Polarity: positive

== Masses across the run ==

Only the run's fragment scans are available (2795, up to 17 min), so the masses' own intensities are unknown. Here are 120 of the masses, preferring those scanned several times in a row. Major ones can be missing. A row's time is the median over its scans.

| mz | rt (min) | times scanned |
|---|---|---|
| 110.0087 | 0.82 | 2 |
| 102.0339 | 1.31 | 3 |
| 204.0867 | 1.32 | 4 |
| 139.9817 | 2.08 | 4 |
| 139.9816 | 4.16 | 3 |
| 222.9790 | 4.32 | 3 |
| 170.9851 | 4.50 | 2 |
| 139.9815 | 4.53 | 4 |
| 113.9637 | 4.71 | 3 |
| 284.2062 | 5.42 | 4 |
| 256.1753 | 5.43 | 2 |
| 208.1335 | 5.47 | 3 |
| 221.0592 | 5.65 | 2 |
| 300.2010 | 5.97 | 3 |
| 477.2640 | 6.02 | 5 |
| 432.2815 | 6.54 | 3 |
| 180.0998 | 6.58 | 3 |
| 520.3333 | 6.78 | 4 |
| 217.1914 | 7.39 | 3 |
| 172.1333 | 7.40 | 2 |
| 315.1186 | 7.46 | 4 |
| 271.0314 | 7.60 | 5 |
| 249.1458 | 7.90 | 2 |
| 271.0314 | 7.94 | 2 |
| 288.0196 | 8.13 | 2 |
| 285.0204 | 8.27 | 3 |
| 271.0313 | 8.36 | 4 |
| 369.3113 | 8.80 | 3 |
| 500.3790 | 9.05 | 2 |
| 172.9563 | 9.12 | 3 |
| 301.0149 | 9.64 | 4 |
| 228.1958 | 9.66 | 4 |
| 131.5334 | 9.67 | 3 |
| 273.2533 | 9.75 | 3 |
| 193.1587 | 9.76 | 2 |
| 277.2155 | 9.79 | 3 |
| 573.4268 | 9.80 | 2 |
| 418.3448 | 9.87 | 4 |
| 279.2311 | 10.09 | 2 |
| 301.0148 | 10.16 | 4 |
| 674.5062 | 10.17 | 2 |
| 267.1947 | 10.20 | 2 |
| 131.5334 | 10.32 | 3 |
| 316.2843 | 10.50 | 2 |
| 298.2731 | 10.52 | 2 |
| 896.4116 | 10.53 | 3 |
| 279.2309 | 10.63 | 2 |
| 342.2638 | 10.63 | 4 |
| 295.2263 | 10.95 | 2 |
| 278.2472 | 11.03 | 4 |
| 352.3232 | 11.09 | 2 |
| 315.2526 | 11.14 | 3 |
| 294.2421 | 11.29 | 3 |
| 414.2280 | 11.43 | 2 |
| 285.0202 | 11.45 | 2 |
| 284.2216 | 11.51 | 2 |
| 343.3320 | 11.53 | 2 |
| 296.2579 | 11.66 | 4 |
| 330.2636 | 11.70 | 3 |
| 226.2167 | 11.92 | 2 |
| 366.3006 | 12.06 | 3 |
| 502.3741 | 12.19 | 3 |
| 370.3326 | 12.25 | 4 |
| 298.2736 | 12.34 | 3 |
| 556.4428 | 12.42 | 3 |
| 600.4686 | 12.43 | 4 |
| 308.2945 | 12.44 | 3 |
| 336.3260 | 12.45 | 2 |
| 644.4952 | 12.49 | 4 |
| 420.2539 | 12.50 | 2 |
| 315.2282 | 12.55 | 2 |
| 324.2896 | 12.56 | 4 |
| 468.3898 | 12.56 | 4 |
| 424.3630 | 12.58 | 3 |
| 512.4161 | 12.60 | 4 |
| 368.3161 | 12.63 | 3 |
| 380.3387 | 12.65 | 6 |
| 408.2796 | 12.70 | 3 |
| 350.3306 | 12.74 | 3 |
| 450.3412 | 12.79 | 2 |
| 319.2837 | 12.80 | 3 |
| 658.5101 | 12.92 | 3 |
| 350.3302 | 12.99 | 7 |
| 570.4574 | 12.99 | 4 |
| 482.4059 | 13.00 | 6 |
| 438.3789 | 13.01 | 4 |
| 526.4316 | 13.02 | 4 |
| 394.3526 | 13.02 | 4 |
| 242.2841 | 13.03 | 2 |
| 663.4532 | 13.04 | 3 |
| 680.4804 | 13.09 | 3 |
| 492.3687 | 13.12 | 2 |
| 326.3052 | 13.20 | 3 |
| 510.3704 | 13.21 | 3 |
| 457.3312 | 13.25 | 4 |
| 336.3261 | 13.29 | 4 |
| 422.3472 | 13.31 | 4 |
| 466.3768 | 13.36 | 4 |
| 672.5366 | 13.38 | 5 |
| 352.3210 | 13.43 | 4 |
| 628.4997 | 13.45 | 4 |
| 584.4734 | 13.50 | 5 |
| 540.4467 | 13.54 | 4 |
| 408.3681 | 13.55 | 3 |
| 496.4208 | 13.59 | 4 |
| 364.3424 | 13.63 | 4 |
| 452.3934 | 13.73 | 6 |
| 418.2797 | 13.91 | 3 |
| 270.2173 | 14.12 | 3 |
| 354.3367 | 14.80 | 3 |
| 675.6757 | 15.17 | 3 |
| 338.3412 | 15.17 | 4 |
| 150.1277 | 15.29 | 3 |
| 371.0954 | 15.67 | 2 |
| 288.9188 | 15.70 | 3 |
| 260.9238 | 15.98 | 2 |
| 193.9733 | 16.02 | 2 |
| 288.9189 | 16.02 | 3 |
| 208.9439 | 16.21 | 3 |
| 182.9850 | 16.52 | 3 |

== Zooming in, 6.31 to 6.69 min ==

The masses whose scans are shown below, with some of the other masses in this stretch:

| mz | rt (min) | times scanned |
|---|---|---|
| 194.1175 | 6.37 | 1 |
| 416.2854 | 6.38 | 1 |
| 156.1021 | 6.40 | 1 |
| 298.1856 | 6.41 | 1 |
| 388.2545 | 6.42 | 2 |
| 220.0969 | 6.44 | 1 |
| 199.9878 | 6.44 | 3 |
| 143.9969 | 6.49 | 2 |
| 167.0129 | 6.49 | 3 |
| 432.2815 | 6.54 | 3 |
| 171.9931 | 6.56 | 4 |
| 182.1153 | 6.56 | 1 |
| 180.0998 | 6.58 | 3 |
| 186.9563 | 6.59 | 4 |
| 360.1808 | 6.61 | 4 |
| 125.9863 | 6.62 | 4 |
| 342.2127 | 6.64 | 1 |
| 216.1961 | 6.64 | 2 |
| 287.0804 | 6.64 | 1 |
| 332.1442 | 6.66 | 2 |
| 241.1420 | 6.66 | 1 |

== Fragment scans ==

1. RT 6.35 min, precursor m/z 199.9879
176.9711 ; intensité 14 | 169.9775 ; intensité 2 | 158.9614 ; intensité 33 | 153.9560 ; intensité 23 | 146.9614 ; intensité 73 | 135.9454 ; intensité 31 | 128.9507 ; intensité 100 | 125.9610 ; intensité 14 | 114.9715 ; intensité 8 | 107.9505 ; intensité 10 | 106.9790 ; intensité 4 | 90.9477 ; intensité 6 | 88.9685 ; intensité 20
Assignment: Likely inorganic or metal-containing ion.

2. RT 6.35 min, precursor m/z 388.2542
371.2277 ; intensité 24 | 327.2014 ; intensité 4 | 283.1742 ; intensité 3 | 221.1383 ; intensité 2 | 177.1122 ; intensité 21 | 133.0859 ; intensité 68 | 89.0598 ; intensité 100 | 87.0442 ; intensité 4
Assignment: C16H34O9, seen as [M+NH4]+; assigned to Octaethylene glycol, OCCOCCOCCOCCOCCOCCOCCOCCO. Likely class: Organooxygen compounds.
Peaks: 87.0442 = C4H7O2+ | 89.0598 = C4H9O2+ | 133.0859 = C6H13O3+ | 177.1122 = C8H17O4+ | 371.2277 = C16H35O9+ loss of NH3
Candidates for C16H34O9 [M+NH4]+, with the chance of each: Octaethylene glycol, OCCOCCOCCOCCOCCOCCOCCOCCO: 0.91 | other: 0.09

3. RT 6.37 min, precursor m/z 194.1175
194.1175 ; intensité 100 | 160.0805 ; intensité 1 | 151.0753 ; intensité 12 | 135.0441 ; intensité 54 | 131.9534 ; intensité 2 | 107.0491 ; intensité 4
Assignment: Ion formula C11H16NO2+; adduct and structure open.
Peaks: 107.0491 = C7H7O+ loss of C4H9NO | 135.0441 = C8H7O2+ loss of C3H9N | 151.0753 = C9H11O2+ loss of C2H5N | 194.1175 = precursor

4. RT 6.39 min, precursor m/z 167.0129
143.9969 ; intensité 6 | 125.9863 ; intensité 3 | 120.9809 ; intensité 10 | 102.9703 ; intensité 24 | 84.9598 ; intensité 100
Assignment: Likely inorganic or metal-containing ion.

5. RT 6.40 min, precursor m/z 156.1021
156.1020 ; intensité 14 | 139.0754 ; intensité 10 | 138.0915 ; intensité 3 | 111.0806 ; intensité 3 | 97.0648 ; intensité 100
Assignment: Ion formula C8H14NO2+; adduct and structure open.
Peaks: 97.0648 = C6H9O+ loss of C2H5NO | 139.0754 = C8H11O2+ loss of NH3 | 156.1020 = precursor

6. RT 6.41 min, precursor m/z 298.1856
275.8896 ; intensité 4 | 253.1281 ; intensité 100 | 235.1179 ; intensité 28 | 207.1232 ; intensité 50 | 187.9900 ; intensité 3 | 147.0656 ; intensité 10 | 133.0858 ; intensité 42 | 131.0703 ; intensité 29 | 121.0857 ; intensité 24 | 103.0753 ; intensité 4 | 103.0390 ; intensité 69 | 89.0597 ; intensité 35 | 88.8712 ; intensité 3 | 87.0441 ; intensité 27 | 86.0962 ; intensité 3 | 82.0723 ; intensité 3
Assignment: Ion formula C12H28NO7+; adduct and structure open. Likely class: Carboxylic acids and derivatives.
Peaks: 87.0441 = C4H7O2+ | 89.0597 = C4H9O2+ | 103.0390 = C4H7O3+ | 103.0753 = C5H11O2+ | 121.0857 = C5H13O3+ | 131.0703 = C6H11O3+ | 133.0858 = C6H13O3+ | 147.0656 = C6H11O4+ | 207.1232 = C9H19O5+ loss of C3H9NO2 | 235.1179 = C10H19O6+ | 253.1281 = C10H21O7+ loss of C2H7N

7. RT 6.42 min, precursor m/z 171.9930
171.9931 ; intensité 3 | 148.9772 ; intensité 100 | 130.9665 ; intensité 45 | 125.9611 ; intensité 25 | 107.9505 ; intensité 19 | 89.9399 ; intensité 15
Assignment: Likely inorganic or metal-containing ion.

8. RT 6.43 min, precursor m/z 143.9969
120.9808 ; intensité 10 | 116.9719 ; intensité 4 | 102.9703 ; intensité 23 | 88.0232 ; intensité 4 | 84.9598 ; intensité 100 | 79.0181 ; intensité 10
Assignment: Probably not a sample metabolite as such: calcium adduct ion, CaC3H6NO3+.

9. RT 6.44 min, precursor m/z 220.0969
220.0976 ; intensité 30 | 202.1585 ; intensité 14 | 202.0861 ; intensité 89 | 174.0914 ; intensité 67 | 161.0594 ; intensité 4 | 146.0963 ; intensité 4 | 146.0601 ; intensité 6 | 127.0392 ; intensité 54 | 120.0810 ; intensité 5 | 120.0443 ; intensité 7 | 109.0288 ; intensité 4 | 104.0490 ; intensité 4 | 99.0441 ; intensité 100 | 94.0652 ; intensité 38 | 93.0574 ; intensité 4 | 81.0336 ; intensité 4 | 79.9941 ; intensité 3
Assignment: Ion formula C12H14NO3+; adduct and structure open. Likely class: Benzene and substituted derivatives.
Peaks: 94.0652 = C6H8N+ | 99.0441 = C5H7O2+ | 104.0490 = C7H6N+ | 120.0443 = C7H6NO+ | 120.0810 = C8H10N+ | 127.0392 = C6H7O3+ loss of C6H7N | 146.0601 = C9H8NO+ loss of C3H6O2 | 161.0594 = C10H9O2+ loss of C2H5NO | 174.0914 = C11H12NO+ loss of CH2O2 | 202.0861 = C12H12NO2+ loss of H2O | 220.0976 = precursor

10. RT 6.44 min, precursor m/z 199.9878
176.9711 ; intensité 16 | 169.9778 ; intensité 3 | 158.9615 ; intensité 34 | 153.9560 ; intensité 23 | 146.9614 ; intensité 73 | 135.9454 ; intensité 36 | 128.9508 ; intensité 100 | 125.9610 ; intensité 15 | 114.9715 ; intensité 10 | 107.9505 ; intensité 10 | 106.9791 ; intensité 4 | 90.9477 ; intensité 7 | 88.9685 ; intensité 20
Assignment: Likely inorganic or metal-containing ion.

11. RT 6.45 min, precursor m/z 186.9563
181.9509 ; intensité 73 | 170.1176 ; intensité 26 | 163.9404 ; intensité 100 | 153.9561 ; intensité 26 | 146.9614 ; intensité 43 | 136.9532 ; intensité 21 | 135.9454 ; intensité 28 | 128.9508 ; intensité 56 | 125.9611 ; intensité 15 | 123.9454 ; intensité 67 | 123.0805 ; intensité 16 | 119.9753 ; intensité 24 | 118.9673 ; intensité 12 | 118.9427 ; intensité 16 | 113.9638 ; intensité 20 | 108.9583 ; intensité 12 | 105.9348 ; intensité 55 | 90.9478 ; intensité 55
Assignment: Likely inorganic or metal-containing ion.

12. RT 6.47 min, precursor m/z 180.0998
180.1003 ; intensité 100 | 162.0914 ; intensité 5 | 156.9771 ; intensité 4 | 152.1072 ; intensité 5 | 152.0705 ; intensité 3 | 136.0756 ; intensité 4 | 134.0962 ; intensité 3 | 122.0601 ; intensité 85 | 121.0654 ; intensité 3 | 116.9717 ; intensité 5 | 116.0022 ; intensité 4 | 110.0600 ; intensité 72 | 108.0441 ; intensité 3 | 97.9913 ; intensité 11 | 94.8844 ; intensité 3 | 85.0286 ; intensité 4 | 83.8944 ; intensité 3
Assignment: Fragments with one fitting formula: 122.0601 C7H8NO+.

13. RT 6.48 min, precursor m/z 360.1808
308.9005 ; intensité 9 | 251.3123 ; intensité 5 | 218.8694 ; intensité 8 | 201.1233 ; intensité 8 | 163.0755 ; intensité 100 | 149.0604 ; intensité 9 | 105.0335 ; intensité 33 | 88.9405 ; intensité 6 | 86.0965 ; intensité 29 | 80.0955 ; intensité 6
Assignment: Ion formula C20H26NO5+; adduct and structure open. Likely class: Benzene and substituted derivatives.
Peaks: 105.0335 = C7H5O+ | 149.0604 = C9H9O2+ | 163.0755 = C10H11O2+

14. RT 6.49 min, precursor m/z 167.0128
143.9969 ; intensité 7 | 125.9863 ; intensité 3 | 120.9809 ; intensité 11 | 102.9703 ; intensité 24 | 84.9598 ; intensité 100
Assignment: Likely inorganic or metal-containing ion.

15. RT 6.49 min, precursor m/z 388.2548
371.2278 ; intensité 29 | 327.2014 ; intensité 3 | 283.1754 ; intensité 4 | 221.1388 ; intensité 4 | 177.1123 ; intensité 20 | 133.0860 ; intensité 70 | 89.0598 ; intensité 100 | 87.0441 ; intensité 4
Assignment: C16H34O9, seen as [M+NH4]+; assigned to Octaethylene glycol, OCCOCCOCCOCCOCCOCCOCCOCCO. Likely class: Organooxygen compounds.
Peaks: 89.0598 = C4H9O2+ | 133.0860 = C6H13O3+ | 177.1123 = C8H17O4+ | 371.2278 = C16H35O9+ loss of NH3
Candidates for C16H34O9 [M+NH4]+, with the chance of each: Octaethylene glycol, OCCOCCOCCOCCOCCOCCOCCOCCO: 0.91 | other: 0.09

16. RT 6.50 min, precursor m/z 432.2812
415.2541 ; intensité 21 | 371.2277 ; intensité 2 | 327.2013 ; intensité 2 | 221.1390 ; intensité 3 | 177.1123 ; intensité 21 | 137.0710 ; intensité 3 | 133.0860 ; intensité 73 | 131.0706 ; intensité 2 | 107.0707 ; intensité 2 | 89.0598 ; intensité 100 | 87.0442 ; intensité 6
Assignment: [M+NH4]+ of C18H38O10, probably Nonaethylene glycol, OCCOCCOCCOCCOCCOCCOCCOCCOCCO. Likely class: Organooxygen compounds.
Peaks: 87.0442 = C4H7O2+ | 89.0598 = C4H9O2+ | 133.0860 = C6H13O3+ | 177.1123 = C8H17O4+ | 415.2541 = C18H39O10+ loss of NH3
Candidates for C18H38O10 [M+NH4]+, with the chance of each: Nonaethylene glycol, OCCOCCOCCOCCOCCOCCOCCOCCOCCO: 0.88 | other: 0.12

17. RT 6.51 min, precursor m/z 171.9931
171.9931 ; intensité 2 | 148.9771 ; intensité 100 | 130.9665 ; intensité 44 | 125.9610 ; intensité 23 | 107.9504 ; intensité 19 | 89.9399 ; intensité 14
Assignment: Likely inorganic or metal-containing ion.

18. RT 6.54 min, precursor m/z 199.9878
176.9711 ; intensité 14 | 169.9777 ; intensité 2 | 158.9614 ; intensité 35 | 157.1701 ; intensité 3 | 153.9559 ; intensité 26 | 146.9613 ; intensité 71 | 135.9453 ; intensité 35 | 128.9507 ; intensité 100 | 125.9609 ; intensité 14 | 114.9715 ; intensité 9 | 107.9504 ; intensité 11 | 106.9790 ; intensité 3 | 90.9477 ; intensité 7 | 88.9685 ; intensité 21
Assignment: Likely inorganic or metal-containing ion.

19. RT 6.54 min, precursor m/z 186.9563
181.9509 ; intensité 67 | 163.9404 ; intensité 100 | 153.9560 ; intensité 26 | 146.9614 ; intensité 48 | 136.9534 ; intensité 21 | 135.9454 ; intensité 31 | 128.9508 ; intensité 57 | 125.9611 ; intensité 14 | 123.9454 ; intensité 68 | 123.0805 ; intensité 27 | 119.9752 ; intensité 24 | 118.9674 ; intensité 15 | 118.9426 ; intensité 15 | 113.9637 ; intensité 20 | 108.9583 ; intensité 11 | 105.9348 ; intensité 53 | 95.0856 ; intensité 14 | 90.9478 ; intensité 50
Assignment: Likely inorganic or metal-containing ion.

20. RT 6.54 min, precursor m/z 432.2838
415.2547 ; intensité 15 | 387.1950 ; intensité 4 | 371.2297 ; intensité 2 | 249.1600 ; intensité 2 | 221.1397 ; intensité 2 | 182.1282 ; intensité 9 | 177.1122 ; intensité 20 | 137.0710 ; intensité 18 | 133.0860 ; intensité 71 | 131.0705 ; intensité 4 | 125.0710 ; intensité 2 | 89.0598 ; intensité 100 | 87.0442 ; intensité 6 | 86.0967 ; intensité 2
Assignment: Fragments with one fitting formula: 137.0710 C7H9N2O+, 133.0860 C6H13O3+, 89.0598 C4H9O2+, 87.0442 C4H7O2+. Often a marker: 133.0860 (polyethylene glycol unit), 89.0598 (polyethylene glycol unit); isomers are possible.

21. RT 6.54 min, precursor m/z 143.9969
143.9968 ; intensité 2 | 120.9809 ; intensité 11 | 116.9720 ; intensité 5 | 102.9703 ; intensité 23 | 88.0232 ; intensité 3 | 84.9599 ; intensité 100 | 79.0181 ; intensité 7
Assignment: Probably not a sample metabolite as such: calcium adduct ion, CaC3H6NO3+.

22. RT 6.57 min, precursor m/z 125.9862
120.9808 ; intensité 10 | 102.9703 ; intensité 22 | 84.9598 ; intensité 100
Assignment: Probably not a sample metabolite as such: calcium adduct ion, CaC3H4NO2+.

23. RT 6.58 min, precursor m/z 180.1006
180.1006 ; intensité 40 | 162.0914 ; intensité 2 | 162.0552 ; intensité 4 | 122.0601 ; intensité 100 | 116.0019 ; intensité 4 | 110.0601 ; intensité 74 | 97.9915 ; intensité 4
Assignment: Best ion formula, uncertain: C10H14NO2+. A better scan would help confirm this.
Peaks: 110.0601 = C6H8NO+ loss of C4H6O | 122.0601 = C7H8NO+ loss of C3H6O | 180.1006 = precursor

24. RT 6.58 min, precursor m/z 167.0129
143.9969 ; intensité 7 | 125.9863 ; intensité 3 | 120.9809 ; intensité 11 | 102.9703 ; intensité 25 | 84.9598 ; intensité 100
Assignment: Likely inorganic or metal-containing ion.

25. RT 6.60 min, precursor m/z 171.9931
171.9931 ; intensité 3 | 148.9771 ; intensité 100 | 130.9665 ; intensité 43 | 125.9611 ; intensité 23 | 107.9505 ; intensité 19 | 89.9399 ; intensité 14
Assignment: Likely inorganic or metal-containing ion.

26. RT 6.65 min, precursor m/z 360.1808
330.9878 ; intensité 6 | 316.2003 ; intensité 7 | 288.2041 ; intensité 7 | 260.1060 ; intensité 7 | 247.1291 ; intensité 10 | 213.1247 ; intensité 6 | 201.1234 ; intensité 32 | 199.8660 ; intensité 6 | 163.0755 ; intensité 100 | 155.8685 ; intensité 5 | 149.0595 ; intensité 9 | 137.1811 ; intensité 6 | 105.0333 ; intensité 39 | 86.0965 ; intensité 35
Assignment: Ion formula C20H26NO5+; adduct and structure open. Likely class: Benzene and substituted derivatives.
Peaks: 105.0333 = C7H5O+ | 149.0595 = C9H9O2+ | 163.0755 = C10H11O2+ | 260.1060 = C18H14NO+

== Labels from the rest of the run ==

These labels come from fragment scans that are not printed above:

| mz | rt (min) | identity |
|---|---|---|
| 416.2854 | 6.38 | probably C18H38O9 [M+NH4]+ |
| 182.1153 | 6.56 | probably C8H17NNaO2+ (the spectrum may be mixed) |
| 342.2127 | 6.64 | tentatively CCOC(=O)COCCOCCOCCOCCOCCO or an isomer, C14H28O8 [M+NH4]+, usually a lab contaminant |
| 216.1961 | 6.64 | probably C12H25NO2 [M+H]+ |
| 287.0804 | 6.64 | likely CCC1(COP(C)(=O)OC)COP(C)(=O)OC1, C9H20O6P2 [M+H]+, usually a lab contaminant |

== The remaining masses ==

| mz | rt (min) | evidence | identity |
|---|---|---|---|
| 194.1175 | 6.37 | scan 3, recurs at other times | C11H16NO2+ (perhaps background, or a peak's tail) |
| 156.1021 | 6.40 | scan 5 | C8H14NO2+ |
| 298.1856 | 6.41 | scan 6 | C12H28NO7+ |
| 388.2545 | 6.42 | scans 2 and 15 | Octaethylene glycol, C16H34O9 [M+NH4]+, usually a lab contaminant |
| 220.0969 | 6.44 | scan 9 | C12H14NO3+ |
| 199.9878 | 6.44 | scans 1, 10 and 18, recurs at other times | probably an inorganic or metal-containing ion (perhaps background, or a peak's tail) |
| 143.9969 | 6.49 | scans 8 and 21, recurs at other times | probably a calcium adduct ion (perhaps background, or a peak's tail) |
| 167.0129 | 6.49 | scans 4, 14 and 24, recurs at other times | probably an inorganic or metal-containing ion (perhaps background, or a peak's tail) |
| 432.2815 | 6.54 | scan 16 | likely Nonaethylene glycol, C18H38O10 [M+NH4]+, usually a lab contaminant |
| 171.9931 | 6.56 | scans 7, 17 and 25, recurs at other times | probably an inorganic or metal-containing ion (perhaps background, or a peak's tail) |
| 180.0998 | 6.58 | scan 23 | tentatively C10H14NO2+ |
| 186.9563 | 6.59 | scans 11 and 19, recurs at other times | probably an inorganic or metal-containing ion (perhaps background, or a peak's tail) |
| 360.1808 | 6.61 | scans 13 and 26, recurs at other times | C20H26NO5+ (perhaps background, or a peak's tail) |
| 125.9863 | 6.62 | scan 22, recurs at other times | probably a calcium adduct ion (perhaps background, or a peak's tail) |
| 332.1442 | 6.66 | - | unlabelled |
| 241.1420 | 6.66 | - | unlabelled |